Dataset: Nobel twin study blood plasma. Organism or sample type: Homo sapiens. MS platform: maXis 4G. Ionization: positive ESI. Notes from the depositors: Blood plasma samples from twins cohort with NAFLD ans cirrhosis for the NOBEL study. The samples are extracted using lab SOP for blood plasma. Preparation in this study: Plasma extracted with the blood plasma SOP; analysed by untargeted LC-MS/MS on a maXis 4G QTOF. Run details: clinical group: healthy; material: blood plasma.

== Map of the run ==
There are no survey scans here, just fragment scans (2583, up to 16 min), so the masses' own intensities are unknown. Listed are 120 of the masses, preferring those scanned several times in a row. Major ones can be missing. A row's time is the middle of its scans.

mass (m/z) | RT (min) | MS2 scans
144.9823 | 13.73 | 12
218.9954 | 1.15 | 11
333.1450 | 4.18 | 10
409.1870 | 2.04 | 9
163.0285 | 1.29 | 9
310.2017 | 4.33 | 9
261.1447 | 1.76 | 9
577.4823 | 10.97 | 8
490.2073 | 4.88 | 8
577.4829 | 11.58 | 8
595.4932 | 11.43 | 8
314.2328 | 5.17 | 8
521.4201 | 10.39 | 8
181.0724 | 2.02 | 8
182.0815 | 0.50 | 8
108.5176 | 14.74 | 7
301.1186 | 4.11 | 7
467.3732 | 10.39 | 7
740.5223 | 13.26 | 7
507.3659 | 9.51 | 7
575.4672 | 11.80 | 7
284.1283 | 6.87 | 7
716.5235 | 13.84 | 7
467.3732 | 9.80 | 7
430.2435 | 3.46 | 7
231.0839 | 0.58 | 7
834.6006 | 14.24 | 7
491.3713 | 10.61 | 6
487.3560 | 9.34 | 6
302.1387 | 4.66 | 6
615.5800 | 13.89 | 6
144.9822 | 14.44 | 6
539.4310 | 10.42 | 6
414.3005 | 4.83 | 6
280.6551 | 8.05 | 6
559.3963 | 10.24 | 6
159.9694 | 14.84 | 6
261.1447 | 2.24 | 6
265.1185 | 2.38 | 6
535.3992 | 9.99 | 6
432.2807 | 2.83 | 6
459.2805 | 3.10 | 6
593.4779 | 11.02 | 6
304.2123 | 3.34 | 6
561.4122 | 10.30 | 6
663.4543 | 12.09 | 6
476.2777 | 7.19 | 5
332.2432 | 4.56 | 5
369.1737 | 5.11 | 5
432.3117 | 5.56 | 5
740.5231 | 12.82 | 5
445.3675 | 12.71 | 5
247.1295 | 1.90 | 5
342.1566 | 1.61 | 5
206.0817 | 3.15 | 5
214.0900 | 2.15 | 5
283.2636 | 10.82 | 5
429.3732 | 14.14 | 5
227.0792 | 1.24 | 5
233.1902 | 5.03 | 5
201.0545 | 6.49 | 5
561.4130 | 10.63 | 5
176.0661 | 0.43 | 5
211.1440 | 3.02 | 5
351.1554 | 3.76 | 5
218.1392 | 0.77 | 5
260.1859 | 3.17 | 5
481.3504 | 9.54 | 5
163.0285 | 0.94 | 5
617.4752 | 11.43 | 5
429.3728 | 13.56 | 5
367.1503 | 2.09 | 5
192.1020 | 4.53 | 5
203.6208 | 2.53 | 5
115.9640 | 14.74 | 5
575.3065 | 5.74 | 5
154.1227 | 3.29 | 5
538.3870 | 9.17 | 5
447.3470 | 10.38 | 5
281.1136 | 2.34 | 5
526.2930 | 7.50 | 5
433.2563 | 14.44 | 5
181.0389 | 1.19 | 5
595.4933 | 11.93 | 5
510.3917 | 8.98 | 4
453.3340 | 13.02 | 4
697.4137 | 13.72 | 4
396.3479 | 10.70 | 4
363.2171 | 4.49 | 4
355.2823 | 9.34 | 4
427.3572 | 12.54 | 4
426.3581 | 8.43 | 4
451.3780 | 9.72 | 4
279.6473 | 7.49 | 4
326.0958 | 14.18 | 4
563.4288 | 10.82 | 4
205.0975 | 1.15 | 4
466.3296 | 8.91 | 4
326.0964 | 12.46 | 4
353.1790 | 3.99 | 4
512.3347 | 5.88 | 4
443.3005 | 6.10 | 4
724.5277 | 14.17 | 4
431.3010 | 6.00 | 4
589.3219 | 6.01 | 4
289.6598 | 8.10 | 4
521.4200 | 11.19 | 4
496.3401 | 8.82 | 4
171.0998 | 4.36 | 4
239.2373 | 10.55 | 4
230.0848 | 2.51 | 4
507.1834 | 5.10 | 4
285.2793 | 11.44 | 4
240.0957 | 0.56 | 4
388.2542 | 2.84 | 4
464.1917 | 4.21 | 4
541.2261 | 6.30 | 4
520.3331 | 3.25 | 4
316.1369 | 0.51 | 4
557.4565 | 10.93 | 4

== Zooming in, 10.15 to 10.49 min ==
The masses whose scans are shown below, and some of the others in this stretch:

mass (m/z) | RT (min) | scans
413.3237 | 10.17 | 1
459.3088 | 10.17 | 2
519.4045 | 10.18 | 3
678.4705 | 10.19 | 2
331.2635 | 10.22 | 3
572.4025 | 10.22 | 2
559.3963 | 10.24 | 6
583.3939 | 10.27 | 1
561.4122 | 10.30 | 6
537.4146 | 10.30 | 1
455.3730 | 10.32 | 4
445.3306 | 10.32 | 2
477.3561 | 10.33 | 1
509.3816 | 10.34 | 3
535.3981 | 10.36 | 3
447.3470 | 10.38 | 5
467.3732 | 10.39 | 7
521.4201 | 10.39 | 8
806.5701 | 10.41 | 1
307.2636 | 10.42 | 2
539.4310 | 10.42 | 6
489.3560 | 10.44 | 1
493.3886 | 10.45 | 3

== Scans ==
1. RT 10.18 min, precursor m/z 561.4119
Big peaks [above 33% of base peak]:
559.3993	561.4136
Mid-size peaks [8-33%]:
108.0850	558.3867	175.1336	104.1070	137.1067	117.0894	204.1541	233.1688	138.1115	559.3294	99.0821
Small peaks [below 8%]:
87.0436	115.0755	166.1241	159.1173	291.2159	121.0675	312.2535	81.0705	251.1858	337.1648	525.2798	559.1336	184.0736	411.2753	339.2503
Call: Best ion formula, uncertain: C32H58NaO6+. This ion alone may not settle the call.

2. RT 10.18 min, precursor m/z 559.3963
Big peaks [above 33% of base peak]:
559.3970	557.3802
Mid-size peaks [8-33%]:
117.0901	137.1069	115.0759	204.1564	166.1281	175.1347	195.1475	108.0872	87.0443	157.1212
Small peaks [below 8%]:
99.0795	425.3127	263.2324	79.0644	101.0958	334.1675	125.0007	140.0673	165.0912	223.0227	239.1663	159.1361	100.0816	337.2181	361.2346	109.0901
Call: Best ion formula, uncertain: C32H56NaO6+. This scan alone may not settle the call.

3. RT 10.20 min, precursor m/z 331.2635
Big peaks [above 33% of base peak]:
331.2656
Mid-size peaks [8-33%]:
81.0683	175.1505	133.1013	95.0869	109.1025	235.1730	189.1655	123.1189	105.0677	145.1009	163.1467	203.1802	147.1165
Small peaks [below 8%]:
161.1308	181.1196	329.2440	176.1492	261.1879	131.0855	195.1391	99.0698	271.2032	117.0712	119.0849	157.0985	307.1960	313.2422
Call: Small ions: 147.1165 C11H15+, 145.1009 C11H13+, 133.1013 C10H13+, 131.0855 C10H11+.

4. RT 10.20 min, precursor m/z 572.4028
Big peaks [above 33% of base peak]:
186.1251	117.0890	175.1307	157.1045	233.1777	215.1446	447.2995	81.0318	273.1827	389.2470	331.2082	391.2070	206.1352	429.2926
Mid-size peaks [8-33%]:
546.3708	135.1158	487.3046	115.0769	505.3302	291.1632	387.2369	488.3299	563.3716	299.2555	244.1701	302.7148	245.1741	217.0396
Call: Best ion formula, uncertain: C27H58NO11+. This spectrum alone may not be enough to confirm it. Some main peaks are unassigned, so the spectrum may be mixed.

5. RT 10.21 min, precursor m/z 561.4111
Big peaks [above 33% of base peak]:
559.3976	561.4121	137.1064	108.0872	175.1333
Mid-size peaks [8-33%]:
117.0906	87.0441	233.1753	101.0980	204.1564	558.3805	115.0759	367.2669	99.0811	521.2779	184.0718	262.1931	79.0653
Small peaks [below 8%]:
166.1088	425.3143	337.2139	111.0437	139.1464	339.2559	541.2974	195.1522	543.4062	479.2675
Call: Best ion formula, uncertain: C32H58NaO6+. This ion alone may not settle the call.

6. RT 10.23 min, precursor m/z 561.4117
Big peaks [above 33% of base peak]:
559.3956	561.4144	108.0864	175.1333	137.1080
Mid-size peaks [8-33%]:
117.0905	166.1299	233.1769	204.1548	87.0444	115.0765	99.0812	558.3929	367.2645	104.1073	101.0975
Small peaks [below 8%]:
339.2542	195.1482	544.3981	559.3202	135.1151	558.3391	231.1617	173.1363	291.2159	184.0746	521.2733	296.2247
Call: Best ion formula, uncertain: C32H58NaO6+. This ion alone may not settle the call.

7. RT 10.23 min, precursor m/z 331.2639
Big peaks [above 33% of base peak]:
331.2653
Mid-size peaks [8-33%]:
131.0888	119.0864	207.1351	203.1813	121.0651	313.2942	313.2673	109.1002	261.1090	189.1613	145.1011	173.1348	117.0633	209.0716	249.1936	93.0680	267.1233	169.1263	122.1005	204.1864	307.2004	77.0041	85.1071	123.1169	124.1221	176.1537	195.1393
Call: Best ion formula, uncertain: C22H35O2+. Some main peaks are unassigned, so the spectrum may be mixed.

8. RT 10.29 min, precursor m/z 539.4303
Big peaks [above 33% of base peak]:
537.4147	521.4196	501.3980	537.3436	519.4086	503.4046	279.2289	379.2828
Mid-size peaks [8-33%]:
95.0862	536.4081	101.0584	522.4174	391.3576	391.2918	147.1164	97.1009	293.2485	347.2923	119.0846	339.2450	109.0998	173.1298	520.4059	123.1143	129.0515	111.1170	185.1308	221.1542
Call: Best ion formula, uncertain: C32H59O6+. This scan alone may not settle the call.

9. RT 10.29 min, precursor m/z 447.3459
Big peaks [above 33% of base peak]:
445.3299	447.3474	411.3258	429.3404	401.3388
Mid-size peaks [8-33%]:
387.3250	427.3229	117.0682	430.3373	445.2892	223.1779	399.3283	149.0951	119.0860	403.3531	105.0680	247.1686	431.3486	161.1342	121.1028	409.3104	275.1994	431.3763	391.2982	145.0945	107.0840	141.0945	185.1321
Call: The ion is C28H47O4+. This scan alone may not settle the call.

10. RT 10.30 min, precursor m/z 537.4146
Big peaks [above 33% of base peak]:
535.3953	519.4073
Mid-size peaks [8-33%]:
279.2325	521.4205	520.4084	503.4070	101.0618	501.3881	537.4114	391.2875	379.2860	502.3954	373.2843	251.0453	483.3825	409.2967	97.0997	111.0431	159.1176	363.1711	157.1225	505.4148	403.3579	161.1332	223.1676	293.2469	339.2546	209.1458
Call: Best ion formula, uncertain: C32H57O6+. This scan alone may not settle the call.

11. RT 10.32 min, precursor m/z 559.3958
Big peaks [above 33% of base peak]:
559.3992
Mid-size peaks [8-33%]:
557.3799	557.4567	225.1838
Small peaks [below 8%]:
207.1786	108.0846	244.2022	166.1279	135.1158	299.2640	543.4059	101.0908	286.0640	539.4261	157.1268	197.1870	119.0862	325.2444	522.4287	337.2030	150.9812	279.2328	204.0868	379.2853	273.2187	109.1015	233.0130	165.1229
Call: Best ion formula, uncertain: C32H56NaO6+. This ion alone may not settle the call.

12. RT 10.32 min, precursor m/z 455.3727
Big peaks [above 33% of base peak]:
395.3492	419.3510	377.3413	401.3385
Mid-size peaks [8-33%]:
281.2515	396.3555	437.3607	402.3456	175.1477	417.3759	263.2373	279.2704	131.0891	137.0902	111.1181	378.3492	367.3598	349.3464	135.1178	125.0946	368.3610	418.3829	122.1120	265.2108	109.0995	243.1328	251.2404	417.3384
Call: Best ion formula, uncertain: C27H51O5+. This scan alone may not settle the call.

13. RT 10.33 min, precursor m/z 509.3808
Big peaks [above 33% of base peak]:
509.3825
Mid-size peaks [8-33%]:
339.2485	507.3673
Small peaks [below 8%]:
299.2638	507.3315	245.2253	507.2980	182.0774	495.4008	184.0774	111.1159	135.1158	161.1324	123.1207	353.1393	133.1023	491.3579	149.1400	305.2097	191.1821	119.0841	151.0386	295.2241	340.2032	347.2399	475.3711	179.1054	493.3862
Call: Best ion formula, uncertain: C28H54NaO6+. This ion alone may not settle the call.

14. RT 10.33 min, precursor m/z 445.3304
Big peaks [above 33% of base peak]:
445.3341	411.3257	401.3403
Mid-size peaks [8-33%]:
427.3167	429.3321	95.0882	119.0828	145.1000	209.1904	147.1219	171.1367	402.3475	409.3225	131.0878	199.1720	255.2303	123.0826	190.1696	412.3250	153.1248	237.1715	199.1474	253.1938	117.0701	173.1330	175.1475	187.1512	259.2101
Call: Best ion formula, uncertain: C28H45O4+. This scan alone may not settle the call.

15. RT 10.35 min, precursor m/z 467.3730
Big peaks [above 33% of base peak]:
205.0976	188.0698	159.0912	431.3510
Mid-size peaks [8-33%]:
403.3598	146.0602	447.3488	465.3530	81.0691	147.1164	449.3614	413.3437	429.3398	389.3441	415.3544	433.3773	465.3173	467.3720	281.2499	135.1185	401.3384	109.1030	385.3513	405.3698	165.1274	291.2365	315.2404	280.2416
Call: Best ion formula, uncertain: C28H51O5+. This scan alone may not settle the call.

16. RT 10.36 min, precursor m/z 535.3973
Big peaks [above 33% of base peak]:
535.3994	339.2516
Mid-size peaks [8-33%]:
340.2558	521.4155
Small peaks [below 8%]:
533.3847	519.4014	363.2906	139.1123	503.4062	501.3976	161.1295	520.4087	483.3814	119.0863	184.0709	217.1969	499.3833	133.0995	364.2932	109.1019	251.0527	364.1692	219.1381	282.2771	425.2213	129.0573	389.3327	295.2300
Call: Best ion formula, uncertain: C32H55O6+. This scan alone may not settle the call.

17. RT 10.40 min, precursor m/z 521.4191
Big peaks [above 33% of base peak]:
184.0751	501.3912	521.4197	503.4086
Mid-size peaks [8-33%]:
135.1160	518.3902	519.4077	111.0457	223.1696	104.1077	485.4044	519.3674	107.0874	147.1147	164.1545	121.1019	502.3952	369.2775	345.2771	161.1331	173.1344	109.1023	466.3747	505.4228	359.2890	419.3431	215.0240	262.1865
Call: Neutral losses: H2O to 503.4086. Small ions: 161.1331 C12H17+, 121.1019 C9H13+, 104.1077 C5H14NO+. Possible markers: 104.1077 (choline).

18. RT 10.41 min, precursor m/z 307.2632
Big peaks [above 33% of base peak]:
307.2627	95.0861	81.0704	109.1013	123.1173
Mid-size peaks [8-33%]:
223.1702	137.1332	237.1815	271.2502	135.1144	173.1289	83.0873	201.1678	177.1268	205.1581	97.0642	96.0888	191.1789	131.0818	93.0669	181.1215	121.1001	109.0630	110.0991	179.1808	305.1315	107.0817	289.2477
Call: Ion C20H35O2+, likely [M+H]+ of C20H34O2; structure open. Estimated probability 0.76.
Fragment ions: m/z 307.2627 precursor | m/z 223.1702 C14H23O2+ (loss of C6H12) | m/z 205.1581 C14H21O+ | m/z 191.1789 C14H23+ | m/z 177.1268 C12H17O+ | m/z 137.1332 C10H17+ | m/z 123.1173 C9H15+ | m/z 109.1013 C8H13+ | m/z 97.0642 C6H9O+ | m/z 95.0861 C7H11+ | m/z 81.0704 C6H9+

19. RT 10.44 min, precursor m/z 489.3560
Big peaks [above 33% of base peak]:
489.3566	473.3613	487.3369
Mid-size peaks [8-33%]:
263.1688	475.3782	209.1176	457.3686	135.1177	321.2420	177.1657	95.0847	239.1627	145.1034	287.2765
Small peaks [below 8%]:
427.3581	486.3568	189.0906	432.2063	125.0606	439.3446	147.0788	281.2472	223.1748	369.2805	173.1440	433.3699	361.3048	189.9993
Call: Best ion formula, uncertain: C28H50NaO5+. This ion alone may not settle the call.

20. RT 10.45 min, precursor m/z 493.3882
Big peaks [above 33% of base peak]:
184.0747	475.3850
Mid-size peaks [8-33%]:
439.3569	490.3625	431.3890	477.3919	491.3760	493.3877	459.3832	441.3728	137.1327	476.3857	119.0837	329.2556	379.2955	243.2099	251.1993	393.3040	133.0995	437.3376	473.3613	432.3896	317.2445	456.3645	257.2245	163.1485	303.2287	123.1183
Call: Neutral losses: 3 H2O to 439.3569. Small ions: 163.1485 C12H19+, 137.1327 C10H17+.

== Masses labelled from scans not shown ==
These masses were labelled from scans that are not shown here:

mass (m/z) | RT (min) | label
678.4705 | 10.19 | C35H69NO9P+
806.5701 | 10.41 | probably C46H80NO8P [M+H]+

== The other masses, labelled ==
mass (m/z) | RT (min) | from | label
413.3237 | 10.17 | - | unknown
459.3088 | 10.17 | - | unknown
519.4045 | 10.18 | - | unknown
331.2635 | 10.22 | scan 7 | tentatively C22H35O2+ (the spectrum may be mixed)
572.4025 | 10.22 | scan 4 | tentatively C27H58NO11+ (the spectrum may be mixed)
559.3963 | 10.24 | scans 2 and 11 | tentatively C32H56NaO6+
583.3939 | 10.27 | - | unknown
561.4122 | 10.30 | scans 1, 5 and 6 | tentatively C32H58NaO6+
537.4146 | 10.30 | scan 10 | tentatively C32H57O6+
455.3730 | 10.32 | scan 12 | tentatively C27H51O5+
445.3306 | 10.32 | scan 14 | tentatively C28H45O4+
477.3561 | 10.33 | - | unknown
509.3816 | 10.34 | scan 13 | tentatively C28H54NaO6+
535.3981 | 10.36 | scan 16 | tentatively C32H55O6+
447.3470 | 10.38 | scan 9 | probably C28H47O4+
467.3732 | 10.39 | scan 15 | tentatively C28H51O5+
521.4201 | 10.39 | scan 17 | unknown
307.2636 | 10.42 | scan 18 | probably C20H34O2 [M+H]+
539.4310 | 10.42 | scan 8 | tentatively C32H59O6+
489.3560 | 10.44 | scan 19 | tentatively C28H50NaO5+
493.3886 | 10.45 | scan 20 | unknown